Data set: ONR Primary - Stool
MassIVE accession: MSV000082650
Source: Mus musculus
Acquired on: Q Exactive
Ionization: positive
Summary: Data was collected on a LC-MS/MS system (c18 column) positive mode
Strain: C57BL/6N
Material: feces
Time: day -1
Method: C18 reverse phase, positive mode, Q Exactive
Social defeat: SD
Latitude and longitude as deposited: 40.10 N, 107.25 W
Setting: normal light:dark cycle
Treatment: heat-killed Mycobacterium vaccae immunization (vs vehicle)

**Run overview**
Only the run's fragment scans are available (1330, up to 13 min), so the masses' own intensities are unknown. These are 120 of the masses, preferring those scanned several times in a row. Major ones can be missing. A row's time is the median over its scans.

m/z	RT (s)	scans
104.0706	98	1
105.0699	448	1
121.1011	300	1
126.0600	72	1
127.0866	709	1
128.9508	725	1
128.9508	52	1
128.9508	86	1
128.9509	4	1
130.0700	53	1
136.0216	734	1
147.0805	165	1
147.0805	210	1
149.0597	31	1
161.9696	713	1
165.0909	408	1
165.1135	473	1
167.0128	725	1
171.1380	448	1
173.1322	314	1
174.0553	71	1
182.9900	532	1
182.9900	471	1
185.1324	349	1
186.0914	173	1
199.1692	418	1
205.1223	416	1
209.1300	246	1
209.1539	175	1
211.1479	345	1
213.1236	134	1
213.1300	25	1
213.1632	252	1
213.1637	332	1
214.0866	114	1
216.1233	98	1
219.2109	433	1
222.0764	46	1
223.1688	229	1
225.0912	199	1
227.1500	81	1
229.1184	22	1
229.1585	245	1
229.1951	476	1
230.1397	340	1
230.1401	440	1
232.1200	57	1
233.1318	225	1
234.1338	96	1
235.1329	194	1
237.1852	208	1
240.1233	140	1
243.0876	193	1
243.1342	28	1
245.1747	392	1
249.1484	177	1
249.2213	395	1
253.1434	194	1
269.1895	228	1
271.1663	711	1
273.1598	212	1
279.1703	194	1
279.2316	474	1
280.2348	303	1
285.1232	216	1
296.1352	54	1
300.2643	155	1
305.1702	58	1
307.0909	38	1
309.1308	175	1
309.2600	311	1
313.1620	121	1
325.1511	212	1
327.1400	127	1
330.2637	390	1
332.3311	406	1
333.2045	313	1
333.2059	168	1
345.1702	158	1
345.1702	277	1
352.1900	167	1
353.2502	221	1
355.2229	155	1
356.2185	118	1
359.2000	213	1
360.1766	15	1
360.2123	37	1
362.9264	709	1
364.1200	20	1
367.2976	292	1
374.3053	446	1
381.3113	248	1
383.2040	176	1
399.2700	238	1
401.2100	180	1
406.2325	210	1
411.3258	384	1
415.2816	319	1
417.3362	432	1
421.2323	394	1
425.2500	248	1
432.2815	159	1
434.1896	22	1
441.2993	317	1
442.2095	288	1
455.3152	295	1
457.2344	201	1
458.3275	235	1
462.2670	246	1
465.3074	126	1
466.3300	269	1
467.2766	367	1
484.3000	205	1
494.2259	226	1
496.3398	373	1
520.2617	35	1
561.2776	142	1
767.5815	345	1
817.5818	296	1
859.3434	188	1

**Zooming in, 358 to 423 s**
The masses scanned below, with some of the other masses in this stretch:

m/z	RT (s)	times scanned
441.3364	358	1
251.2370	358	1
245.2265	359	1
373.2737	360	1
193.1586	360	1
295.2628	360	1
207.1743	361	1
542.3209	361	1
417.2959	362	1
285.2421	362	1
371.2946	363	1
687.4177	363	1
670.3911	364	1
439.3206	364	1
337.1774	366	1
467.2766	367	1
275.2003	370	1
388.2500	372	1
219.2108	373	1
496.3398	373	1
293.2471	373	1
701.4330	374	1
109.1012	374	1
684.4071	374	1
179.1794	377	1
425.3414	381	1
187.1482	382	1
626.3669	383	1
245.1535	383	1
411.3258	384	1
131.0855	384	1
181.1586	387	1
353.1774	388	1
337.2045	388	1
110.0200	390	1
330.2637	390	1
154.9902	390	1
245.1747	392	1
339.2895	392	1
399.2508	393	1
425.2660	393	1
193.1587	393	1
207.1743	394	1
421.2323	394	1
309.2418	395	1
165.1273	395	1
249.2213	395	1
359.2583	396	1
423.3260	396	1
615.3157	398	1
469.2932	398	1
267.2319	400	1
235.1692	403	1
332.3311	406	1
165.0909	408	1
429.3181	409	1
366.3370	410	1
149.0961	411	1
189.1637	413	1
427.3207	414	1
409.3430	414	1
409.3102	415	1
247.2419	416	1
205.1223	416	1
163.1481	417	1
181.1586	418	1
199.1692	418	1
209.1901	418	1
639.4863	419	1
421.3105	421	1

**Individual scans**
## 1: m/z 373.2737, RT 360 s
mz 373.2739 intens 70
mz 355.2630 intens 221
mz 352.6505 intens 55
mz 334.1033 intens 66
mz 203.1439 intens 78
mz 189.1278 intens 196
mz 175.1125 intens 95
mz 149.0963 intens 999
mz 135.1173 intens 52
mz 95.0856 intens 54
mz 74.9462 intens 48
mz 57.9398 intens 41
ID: Composition C24H37O3+; not identified further. Estimated probability 0.99.
Peak formulas, by exact mass: 373.2739 C24H37O3+ precursor | 355.2630 C24H35O2+ | 203.1439 C14H19O+ | 189.1278 C13H17O+ | 175.1125 C12H15O+ | 149.0963 C10H13O+ | 135.1173 C10H15+ | 95.0856 C7H11+

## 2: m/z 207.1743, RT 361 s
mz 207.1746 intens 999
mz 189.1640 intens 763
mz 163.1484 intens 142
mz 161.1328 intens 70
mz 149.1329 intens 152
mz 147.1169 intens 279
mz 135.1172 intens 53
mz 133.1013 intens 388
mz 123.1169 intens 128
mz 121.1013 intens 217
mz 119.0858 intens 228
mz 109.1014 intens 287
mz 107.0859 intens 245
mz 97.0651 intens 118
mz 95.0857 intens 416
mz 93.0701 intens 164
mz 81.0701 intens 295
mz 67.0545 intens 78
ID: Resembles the [M+H-2H2O]+ spectrum of 12-Hydroxy lauric acid (O=C(O)CCCCCCCCCCCO, m/z 181.1587); the precursor differs by +C2H2. That gives C14H23O+. Reads as C2H2 more (two carbons and a double bond). The link is tentative.
Peak formulas, by exact mass: 207.1746 C14H23O+ precursor | 189.1640 C14H21+ | 163.1484 C12H19+ | 161.1328 C12H17+ | 149.1329 C11H17+ | 147.1169 C11H15+ | 135.1172 C10H15+ | 133.1013 C10H13+ | 123.1169 C9H15+ | 121.1013 C9H13+ | 119.0858 C9H11+ | 109.1014 C8H13+ | 107.0859 C8H11+ | 97.0651 C6H9O+ | 95.0857 C7H11+ | 93.0701 C7H9+ | 81.0701 C6H9+ | 67.0545 C5H7+

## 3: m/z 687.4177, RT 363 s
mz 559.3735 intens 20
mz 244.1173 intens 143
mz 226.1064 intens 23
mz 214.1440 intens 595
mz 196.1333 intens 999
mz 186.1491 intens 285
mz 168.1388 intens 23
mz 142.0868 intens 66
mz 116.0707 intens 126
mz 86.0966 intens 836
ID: Likely formula C33H55N3O11 ([M+NH4]+, ion C33H59N4O11+). Estimated probability 0.93. Class: Peptidomimetics.
Ranked candidates for C33H55N3O11 [M+NH4]+: CC(C)C1OC(=O)C(C(C)C)N(C)C(=O)C(C(C)C)OC(=O)C(C(C)C(=O)O)N(C)C(=O)C(C(C)C)OC(=O)C(C(C)C)N(C)C1=O (in silico), p=0.20 | CC(C)C1OC(=O)C(C(C)C)N(C)C(=O)C(C(C)C)OC(=O)C(C(C)C)N(C)C(=O)C(C(C)C(=O)O)OC(=O)C(C(C)C)N(C)C1=O (in silico), p=0.03 | not listed, p=0.77
Peak formulas, by exact mass: 244.1173 C11H18NO5+ | 214.1440 C11H20NO3+ | 196.1333 C11H18NO2+ | 186.1491 C10H20NO2+ | 142.0868 C7H12NO2+ | 116.0707 C5H10NO2+ | 86.0966 C5H12N+

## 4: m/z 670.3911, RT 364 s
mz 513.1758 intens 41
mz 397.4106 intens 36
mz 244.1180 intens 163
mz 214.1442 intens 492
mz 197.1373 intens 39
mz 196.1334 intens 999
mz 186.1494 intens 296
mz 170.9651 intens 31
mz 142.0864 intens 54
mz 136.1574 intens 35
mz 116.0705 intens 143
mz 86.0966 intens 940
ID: Elutes with scan 3, and the two masses fit one molecule, C33H55N3O11, as [M+NH4]+ there and [M+H]+ here. The ion is then C33H56N3O11+.
Ranked candidates for C33H55N3O11 [M+H]+: CC(C)C1OC(=O)C(C(C)C)N(C)C(=O)C(C(C)C)OC(=O)C(C(C)C(=O)O)N(C)C(=O)C(C(C)C)OC(=O)C(C(C)C)N(C)C1=O (in silico), p=0.18 | not listed, p=0.82
Peak formulas, by exact mass: 244.1180 C11H18NO5+ | 214.1442 C11H20NO3+ | 196.1334 C11H18NO2+ | 186.1494 C10H20NO2+ | 142.0864 C7H12NO2+ | 116.0705 C5H10NO2+ | 86.0966 C5H12N+

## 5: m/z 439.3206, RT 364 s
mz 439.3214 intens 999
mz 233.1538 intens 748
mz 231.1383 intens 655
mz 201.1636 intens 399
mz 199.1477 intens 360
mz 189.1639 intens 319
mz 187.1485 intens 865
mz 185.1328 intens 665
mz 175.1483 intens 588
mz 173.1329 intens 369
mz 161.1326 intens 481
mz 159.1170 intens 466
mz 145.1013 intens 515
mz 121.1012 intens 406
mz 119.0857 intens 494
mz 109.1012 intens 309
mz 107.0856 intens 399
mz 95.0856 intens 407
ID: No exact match. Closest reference: 3-Hydroxy-11-ursen-28,13-olide, CC1CCC23CCC4(C)C5(C)CCC6C(C)(C)C(O)CCC6(C)C5C=CC4(OC2=O)C3C1C ([M+H-H2O]+ 437.3414), shifted by +1.9793 (+O -CH2). That gives C29H43O3+. The formula is firmer than the structure.
Peak formulas, by exact mass: 439.3214 C29H43O3+ precursor | 231.1383 C15H19O2+ | 201.1636 C15H21+ | 199.1477 C15H19+ | 189.1639 C14H21+ | 187.1485 C14H19+ | 185.1328 C14H17+ | 175.1483 C13H19+ | 173.1329 C13H17+ | 161.1326 C12H17+ | 159.1170 C12H15+ | 145.1013 C11H13+ | 121.1012 C9H13+ | 119.0857 C9H11+ | 109.1012 C8H13+ | 107.0856 C8H11+ | 95.0856 C7H11+

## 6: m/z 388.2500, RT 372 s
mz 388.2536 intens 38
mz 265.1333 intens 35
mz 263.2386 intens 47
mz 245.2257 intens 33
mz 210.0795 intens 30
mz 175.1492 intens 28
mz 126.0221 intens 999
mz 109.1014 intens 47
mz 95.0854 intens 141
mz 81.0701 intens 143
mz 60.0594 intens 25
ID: C20H37NO4S, [M+H]+: FA 18:2 amide of taurine or an isomer (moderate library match). Class: N-acyl amide.
Peak formulas, by exact mass: 388.2536 C20H38NO4S+ precursor | 245.2257 C18H29+ | 175.1492 C13H19+ | 126.0221 C2H8NO3S+ | 109.1014 C8H13+ | 95.0854 C7H11+ | 81.0701 C6H9+

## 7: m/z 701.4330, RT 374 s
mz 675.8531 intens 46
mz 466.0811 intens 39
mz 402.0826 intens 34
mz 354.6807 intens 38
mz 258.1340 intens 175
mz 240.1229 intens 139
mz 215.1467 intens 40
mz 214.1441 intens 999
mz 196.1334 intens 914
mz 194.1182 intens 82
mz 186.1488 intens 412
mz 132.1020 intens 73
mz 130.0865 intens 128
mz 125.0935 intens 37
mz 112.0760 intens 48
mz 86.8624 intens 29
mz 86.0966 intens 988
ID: Likely formula C34H57N3O11 ([M+NH4]+, ion C34H61N4O11+). Estimated probability 0.94.
Ranked candidates for C34H57N3O11 [M+NH4]+: CCC(C(=O)O)C1C(=O)OC(C(C)C)C(=O)N(C)C(C(C)C)C(=O)OC(C(C)C)C(=O)N(C)C(C(C)C)C(=O)OC(C(C)C)C(=O)N1C (in silico), p=0.06 | CC(C)C1OC(=O)C(C(C)C)N(C)C(=O)C(C(C)C)OC(=O)C(C(C)CC(=O)O)N(C)C(=O)C(C(C)C)OC(=O)C(C(C)C)N(C)C1=O (in silico), p=0.04 | CCC(C(=O)O)C1OC(=O)C(C(C)C)N(C)C(=O)C(C(C)C)OC(=O)C(C(C)C)N(C)C(=O)C(C(C)C)OC(=O)C(C(C)C)N(C)C1=O (in silico), p=0.03 | not listed, p=0.87
Peak formulas, by exact mass: 258.1340 C12H20NO5+ | 240.1229 C12H18NO4+ | 214.1441 C11H20NO3+ | 196.1334 C11H18NO2+ | 194.1182 C11H16NO2+ | 186.1488 C10H20NO2+ | 132.1020 C6H14NO2+ | 130.0865 C6H12NO2+ | 112.0760 C6H10NO+ | 86.0966 C5H12N+

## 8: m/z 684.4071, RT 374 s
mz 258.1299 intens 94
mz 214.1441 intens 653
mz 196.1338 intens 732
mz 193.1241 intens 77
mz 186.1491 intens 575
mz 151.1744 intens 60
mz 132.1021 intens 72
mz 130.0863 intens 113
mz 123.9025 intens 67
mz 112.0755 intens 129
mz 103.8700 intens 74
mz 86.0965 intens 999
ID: Appears at about the same time as scan 7, and together they fit one molecule, C34H57N3O11, as [M+NH4]+ there and [M+H]+ here. So this ion is probably C34H58N3O11+.
Peak formulas, by exact mass: 258.1299 C7H20N3O7+ | 214.1441 C11H20NO3+ | 196.1338 C11H18NO2+ | 186.1491 C10H20NO2+ | 132.1021 C6H14NO2+ | 130.0863 C6H12NO2+ | 112.0755 C6H10NO+ | 86.0965 C5H12N+

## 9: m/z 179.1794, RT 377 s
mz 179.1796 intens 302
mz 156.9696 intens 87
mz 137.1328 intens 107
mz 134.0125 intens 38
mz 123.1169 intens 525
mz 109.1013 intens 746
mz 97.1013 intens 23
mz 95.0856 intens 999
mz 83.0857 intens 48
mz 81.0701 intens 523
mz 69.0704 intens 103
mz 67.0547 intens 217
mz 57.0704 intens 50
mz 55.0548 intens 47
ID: Composition C13H23+; not identified further. Estimated probability 1.00.
Peak formulas, by exact mass: 179.1796 C13H23+ precursor | 137.1328 C10H17+ | 123.1169 C9H15+ | 109.1013 C8H13+ | 95.0856 C7H11+ | 83.0857 C6H11+ | 81.0701 C6H9+ | 69.0704 C5H9+ | 67.0547 C5H7+ | 57.0704 C4H9+ | 55.0548 C4H7+

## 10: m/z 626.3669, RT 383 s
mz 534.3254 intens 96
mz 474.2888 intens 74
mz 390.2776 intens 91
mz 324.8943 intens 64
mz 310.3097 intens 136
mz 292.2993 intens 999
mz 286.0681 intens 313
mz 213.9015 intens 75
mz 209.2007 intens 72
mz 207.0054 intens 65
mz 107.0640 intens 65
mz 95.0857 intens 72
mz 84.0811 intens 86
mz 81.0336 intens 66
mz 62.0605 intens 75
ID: Tentative composition C29H57NO11P+. Estimated probability 0.57.
Peak formulas, by exact mass: 390.2776 C20H41NO4P+ | 310.3097 C20H40NO+ | 292.2993 C20H38N+ | 286.0681 C8H17NO8P+ | 207.0054 C6H8O6P+ | 95.0857 C7H11+ | 84.0811 C5H10N+ | 81.0336 C5H5O+ | 62.0605 C2H8NO+

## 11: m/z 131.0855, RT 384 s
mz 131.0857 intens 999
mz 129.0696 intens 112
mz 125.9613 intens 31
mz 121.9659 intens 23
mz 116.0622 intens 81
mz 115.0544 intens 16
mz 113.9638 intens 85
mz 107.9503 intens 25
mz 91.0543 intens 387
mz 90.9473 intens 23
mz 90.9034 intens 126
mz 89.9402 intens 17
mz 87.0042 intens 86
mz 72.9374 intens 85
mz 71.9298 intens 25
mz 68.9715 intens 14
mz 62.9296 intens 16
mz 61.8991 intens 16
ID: Tentative composition C10H11+.

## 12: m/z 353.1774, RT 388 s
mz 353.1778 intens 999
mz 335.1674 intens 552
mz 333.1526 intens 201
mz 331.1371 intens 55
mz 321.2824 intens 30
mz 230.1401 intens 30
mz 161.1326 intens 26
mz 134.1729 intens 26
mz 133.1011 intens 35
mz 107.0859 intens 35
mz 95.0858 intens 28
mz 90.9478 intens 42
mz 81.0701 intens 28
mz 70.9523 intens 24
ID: Likely formula C20H21FN4O ([M+H]+, ion C20H22FN4O+). This scan alone may not settle the call. Estimated probability 0.72.
Peak formulas, by exact mass: 353.1778 C20H22FN4O+ precursor | 335.1674 C20H20FN4+ | 161.1326 C12H17+ | 133.1011 C10H13+ | 95.0858 C7H11+ | 81.0701 C6H9+

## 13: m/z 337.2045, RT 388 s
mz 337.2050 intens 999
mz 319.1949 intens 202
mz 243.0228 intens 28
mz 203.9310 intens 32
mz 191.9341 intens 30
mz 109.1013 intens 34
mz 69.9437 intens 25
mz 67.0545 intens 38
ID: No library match. Candidate ion formulas, none certain: C19H30ClN2O+ 0.13. Mass differences fit H2O to 319.1949. Small ions: 109.1013 C8H13+, 67.0545 C5H7+.

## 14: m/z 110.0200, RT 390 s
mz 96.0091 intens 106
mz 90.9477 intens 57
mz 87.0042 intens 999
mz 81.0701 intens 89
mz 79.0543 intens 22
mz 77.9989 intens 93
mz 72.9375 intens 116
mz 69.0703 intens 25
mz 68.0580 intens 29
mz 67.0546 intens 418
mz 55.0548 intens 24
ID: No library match. No confident formula.

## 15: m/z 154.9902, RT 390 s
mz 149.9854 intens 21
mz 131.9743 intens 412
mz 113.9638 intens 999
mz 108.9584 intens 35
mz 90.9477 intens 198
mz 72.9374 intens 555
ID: Reads as inorganic or metal-containing ion. Estimated probability 0.80.

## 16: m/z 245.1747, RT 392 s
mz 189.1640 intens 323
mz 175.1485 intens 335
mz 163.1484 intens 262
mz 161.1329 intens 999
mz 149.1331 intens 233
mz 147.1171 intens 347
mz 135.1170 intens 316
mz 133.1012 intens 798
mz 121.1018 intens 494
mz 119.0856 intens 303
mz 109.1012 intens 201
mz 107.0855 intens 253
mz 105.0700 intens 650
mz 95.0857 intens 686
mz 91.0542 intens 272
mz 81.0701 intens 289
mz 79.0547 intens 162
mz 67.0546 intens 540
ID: Likely formula C13H24O4 ([M+H]+, ion C13H25O4+). Estimated probability 0.73.
Peak formulas, by exact mass: 163.1484 C12H19+ | 161.1329 C12H17+ | 149.1331 C11H17+ | 147.1171 C11H15+ | 135.1170 C10H15+ | 133.1012 C10H13+ | 121.1018 C9H13+ | 119.0856 C9H11+ | 109.1012 C8H13+ | 107.0855 C8H11+ | 105.0700 C8H9+ | 95.0857 C7H11+ | 91.0542 C7H7+ | 81.0701 C6H9+ | 79.0547 C6H7+ | 67.0546 C5H7+

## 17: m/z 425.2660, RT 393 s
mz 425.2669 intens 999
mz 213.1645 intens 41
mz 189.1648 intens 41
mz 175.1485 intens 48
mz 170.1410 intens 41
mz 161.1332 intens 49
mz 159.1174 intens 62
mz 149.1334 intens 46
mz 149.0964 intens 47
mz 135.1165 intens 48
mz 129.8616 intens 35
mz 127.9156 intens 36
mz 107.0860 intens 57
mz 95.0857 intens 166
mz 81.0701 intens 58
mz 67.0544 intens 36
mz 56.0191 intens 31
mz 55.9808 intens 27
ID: Tentative composition C25H38NaO4+. This ion alone may not settle the call. Estimated probability 0.79.
Peak formulas, by exact mass: 425.2669 C25H38NaO4+ precursor | 213.1645 C16H21+ | 189.1648 C14H21+ | 175.1485 C13H19+ | 161.1332 C12H17+ | 159.1174 C12H15+ | 149.1334 C11H17+ | 149.0964 C10H13O+ | 135.1165 C10H15+ | 107.0860 C8H11+ | 95.0857 C7H11+ | 81.0701 C6H9+ | 67.0544 C5H7+

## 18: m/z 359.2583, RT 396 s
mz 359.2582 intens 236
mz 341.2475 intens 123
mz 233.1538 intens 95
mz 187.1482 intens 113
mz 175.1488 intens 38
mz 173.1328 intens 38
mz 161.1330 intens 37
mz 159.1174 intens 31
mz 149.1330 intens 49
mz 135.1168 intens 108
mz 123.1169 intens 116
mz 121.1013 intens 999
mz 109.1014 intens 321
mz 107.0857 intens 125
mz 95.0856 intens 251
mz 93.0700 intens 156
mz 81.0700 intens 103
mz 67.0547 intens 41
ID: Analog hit: 5-hydroxyviscida-3,14-dien-16-oic acid | CC(=CCCC(C)C1CCC(C)C12CC=C(C)C(O)C2)C(=O)O | [M+H-H2O]+ | delta +56.0262 | +C3H4O. That gives C23H35O3+. The link is tentative.
Peak formulas, by exact mass: 359.2582 C23H35O3+ precursor | 341.2475 C23H33O2+ | 187.1482 C14H19+ | 173.1328 C13H17+ | 161.1330 C12H17+ | 159.1174 C12H15+ | 149.1330 C11H17+ | 135.1168 C10H15+ | 123.1169 C9H15+ | 121.1013 C9H13+ | 109.1014 C8H13+ | 107.0857 C8H11+ | 95.0856 C7H11+ | 93.0700 C7H9+ | 81.0700 C6H9+ | 67.0547 C5H7+

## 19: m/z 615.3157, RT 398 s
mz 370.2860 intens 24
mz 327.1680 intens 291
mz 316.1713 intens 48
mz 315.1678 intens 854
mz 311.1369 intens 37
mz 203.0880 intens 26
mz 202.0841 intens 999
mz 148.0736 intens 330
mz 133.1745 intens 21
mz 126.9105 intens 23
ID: Likely formula C33H44N4O6 ([M+Na]+, ion C33H44N4NaO6+). Estimated probability 0.97.
Ranked candidates for C33H44N4O6 [M+Na]+: C=CC1=C(C)C(Cc2[nH]c(CC3=C(CCC(=O)O)C(C)C(=CC4NC(=O)C(C)C4CC)N3)c(CCC(=O)O)c2C)NC1=O, p=0.14 | not listed, p=0.86
Peak formulas, by exact mass: 202.0841 C10H13NNaO2+ | 148.0736 C7H11NNaO+

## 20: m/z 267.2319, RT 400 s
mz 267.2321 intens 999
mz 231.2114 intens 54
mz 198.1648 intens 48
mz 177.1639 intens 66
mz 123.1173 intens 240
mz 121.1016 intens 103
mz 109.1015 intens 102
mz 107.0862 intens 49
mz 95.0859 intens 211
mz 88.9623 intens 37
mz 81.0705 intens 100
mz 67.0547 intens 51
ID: Composition C17H31O2+; not identified further. Estimated probability 1.00.
Peak formulas, by exact mass: 267.2321 C17H31O2+ precursor | 231.2114 C17H27+ | 177.1639 C13H21+ | 123.1173 C9H15+ | 121.1016 C9H13+ | 109.1015 C8H13+ | 107.0862 C8H11+ | 95.0859 C7H11+ | 81.0705 C6H9+ | 67.0547 C5H7+

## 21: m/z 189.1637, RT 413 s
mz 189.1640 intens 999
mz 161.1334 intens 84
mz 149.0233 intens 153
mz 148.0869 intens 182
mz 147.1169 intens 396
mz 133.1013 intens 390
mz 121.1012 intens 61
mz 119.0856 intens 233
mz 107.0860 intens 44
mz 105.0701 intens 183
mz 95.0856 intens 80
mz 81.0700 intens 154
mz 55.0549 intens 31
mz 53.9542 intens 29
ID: Composition C14H21+; not identified further. Possibly formed in the source. Estimated probability 1.00.
Peak formulas, by exact mass: 189.1640 C14H21+ precursor | 161.1334 C12H17+ | 147.1169 C11H15+ | 133.1013 C10H13+ | 121.1012 C9H13+ | 119.0856 C9H11+ | 107.0860 C8H11+ | 105.0701 C8H9+ | 95.0856 C7H11+ | 81.0700 C6H9+ | 55.0549 C4H7+

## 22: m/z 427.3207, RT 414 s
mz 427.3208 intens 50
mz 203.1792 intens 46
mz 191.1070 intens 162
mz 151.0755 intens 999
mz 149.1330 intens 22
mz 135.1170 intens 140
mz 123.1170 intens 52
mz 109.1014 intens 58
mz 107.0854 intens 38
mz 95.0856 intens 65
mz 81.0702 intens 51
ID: Composition C28H43O3+; not identified further. Estimated probability 1.00. Class: Prenol lipids.
Peak formulas, by exact mass: 427.3208 C28H43O3+ precursor | 203.1792 C15H23+ | 191.1070 C12H15O2+ | 151.0755 C9H11O2+ | 135.1170 C10H15+ | 123.1170 C9H15+ | 109.1014 C8H13+ | 95.0856 C7H11+ | 81.0702 C6H9+

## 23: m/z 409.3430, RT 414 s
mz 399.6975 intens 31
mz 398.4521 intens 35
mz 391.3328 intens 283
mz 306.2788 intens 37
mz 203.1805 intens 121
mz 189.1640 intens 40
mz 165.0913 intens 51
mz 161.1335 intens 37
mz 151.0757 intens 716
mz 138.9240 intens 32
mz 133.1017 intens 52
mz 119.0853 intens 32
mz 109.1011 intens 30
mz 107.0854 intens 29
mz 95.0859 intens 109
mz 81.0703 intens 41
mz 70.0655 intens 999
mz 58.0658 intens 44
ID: C24H45N2O3+ fits the precursor's mass; [M+H]+ of C24H44N2O3. Structure not assigned.
Peak formulas, by exact mass: 391.3328 C24H43N2O2+ | 203.1805 C15H23+ | 189.1640 C14H21+ | 165.0913 C10H13O2+ | 151.0757 C9H11O2+ | 133.1017 C10H13+ | 95.0859 C7H11+ | 81.0703 C6H9+ | 70.0655 C4H8N+ | 58.0658 C3H8N+

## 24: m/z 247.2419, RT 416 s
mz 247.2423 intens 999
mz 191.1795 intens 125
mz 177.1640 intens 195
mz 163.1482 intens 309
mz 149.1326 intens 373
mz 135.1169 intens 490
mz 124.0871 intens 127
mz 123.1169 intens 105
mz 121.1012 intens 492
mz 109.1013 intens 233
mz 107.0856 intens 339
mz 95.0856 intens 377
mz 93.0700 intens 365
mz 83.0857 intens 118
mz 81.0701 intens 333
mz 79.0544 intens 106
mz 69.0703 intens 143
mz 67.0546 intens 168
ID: Composition C18H31+; not identified further. Estimated probability 1.00.
Peak formulas, by exact mass: 247.2423 C18H31+ precursor | 191.1795 C14H23+ | 177.1640 C13H21+ | 163.1482 C12H19+ | 149.1326 C11H17+ | 135.1169 C10H15+ | 123.1169 C9H15+ | 121.1012 C9H13+ | 109.1013 C8H13+ | 107.0856 C8H11+ | 95.0856 C7H11+ | 93.0700 C7H9+ | 83.0857 C6H11+ | 81.0701 C6H9+ | 79.0544 C6H7+ | 69.0703 C5H9+ | 67.0546 C5H7+

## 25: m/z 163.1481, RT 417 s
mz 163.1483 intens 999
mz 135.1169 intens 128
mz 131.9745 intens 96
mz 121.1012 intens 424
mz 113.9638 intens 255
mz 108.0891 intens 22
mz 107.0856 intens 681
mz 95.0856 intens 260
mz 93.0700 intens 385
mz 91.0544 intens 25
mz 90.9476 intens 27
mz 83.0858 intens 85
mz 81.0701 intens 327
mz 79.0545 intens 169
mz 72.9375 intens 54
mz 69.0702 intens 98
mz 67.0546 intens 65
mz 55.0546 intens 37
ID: Composition C12H19+; not identified further. Possibly formed in the source. Estimated probability 0.99.
Peak formulas, by exact mass: 163.1483 C12H19+ precursor | 135.1169 C10H15+ | 121.1012 C9H13+ | 107.0856 C8H11+ | 95.0856 C7H11+ | 93.0700 C7H9+ | 83.0858 C6H11+ | 81.0701 C6H9+ | 79.0545 C6H7+ | 69.0702 C5H9+ | 67.0546 C5H7+ | 55.0546 C4H7+

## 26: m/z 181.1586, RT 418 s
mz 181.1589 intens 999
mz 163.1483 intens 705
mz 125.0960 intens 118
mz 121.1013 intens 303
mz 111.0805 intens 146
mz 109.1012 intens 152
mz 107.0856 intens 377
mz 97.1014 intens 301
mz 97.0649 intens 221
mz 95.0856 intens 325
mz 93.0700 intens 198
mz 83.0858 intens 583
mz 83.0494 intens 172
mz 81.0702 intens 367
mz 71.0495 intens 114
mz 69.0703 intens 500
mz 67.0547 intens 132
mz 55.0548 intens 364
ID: Composition C12H21O+; not identified further. Estimated probability 1.00.
Peak formulas, by exact mass: 181.1589 C12H21O+ precursor | 163.1483 C12H19+ | 125.0960 C8H13O+ | 121.1013 C9H13+ | 111.0805 C7H11O+ | 109.1012 C8H13+ | 107.0856 C8H11+ | 97.1014 C7H13+ | 97.0649 C6H9O+ | 95.0856 C7H11+ | 93.0700 C7H9+ | 83.0858 C6H11+ | 83.0494 C5H7O+ | 81.0702 C6H9+ | 71.0495 C4H7O+ | 69.0703 C5H9+ | 67.0547 C5H7+ | 55.0548 C4H7+

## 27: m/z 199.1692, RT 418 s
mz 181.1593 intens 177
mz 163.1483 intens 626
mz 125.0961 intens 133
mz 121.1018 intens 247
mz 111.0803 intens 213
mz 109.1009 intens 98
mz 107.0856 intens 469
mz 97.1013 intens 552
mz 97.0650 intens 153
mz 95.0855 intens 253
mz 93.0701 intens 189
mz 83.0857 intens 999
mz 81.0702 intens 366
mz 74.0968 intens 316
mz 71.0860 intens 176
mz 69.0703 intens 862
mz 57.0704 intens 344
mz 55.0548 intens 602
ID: Composition C12H23O2+; not identified further. Estimated probability 1.00.
Peak formulas, by exact mass: 181.1593 C12H21O+ | 163.1483 C12H19+ | 125.0961 C8H13O+ | 121.1018 C9H13+ | 111.0803 C7H11O+ | 109.1009 C8H13+ | 107.0856 C8H11+ | 97.1013 C7H13+ | 97.0650 C6H9O+ | 95.0855 C7H11+ | 93.0701 C7H9+ | 83.0857 C6H11+ | 81.0702 C6H9+ | 71.0860 C5H11+ | 69.0703 C5H9+ | 57.0704 C4H9+ | 55.0548 C4H7+

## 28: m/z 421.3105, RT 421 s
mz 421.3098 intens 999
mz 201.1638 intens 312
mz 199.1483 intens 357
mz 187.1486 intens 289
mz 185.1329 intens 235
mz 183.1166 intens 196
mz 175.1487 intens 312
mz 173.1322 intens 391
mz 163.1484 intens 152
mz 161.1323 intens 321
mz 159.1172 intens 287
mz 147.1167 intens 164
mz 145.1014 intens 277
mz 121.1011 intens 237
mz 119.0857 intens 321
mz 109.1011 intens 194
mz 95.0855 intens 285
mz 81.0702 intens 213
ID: Composition C29H41O2+; not identified further. Estimated probability 0.99.
Peak formulas, by exact mass: 421.3098 C29H41O2+ precursor | 201.1638 C15H21+ | 199.1483 C15H19+ | 187.1486 C14H19+ | 185.1329 C14H17+ | 183.1166 C14H15+ | 175.1487 C13H19+ | 173.1322 C13H17+ | 163.1484 C12H19+ | 161.1323 C12H17+ | 159.1172 C12H15+ | 147.1167 C11H15+ | 145.1014 C11H13+ | 121.1011 C9H13+ | 119.0857 C9H11+ | 109.1011 C8H13+ | 95.0855 C7H11+ | 81.0702 C6H9+

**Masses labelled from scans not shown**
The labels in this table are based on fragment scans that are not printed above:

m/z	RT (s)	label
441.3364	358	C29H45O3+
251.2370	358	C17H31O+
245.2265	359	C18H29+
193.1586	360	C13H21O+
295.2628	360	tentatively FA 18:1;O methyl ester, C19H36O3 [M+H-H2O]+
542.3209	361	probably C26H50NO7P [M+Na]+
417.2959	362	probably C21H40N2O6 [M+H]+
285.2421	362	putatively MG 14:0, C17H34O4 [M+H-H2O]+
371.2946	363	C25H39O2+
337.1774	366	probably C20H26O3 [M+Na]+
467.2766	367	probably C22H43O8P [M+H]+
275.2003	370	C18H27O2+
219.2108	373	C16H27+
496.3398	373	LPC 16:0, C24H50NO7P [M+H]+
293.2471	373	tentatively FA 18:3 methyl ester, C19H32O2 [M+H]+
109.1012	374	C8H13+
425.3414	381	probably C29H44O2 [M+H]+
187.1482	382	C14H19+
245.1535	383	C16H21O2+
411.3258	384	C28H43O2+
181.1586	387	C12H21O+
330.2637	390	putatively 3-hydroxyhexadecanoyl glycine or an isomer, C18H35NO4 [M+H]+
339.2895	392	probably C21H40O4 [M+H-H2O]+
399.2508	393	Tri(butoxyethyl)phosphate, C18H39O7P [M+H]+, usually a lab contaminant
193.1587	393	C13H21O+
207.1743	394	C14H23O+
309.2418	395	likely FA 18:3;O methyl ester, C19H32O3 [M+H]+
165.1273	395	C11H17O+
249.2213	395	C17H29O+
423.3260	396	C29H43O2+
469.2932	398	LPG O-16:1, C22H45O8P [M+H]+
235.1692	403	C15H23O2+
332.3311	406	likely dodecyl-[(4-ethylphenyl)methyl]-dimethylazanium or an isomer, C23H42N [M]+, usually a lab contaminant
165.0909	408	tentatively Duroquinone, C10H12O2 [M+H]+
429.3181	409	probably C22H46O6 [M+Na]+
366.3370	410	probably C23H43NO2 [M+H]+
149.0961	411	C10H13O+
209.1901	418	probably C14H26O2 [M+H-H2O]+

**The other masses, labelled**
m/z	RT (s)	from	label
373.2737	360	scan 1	C24H37O3+
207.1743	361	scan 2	C14H23O+
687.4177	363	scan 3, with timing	probably [M+NH4]+ of the molecule that gives 670.3911 (C33H55N3O11)
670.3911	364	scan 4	probably C33H55N3O11 [M+H]+
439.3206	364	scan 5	C29H43O3+
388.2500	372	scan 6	tentatively FA 18:2 amide of taurine or an isomer, C20H37NO4S [M+H]+
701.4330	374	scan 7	probably C34H57N3O11 [M+NH4]+
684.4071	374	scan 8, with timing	probably [M+H]+ of the molecule that gives 701.4330 (C34H57N3O11)
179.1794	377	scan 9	C13H23+
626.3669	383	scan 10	tentatively C29H57NO11P+
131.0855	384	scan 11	tentatively C10H11+
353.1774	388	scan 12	probably C20H21FN4O [M+H]+
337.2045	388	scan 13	unknown
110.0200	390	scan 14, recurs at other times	unknown (perhaps background, or a peak's tail)
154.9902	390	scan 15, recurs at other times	probably an inorganic or metal-containing ion (perhaps background, or a peak's tail)
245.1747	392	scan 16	probably C13H24O4 [M+H]+
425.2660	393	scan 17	tentatively C25H38NaO4+
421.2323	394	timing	probably [M+Na]+ of the molecule that gives 399.2508 (Tri(butoxyethyl)phosphate), usually a lab contaminant
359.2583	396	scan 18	C23H35O3+
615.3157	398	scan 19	probably C33H44N4O6 [M+Na]+
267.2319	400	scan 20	C17H31O2+
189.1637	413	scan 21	C14H21+
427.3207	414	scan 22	C28H43O3+
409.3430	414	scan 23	probably C24H44N2O3 [M+H]+
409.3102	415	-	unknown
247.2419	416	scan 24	C18H31+
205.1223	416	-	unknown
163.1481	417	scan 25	C12H19+
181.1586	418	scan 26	C12H21O+
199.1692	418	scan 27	C12H23O2+
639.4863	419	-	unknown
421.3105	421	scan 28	C29H41O2+

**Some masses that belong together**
- At 364 s, 2 masses probably come from one molecule, C33H55N3O11: 670.3911 [M+H]+ and 687.4177 [M+NH4]+.
- At 374 s, 2 masses probably come from one molecule, C34H57N3O11: 701.4330 [M+NH4]+ and 684.4071 [M+H]+.
- At 393 s, 2 masses probably come from one molecule, Tri(butoxyethyl)phosphate (C18H39O7P), usually a lab contaminant: 399.2508 [M+H]+ and 421.2323 [M+Na]+.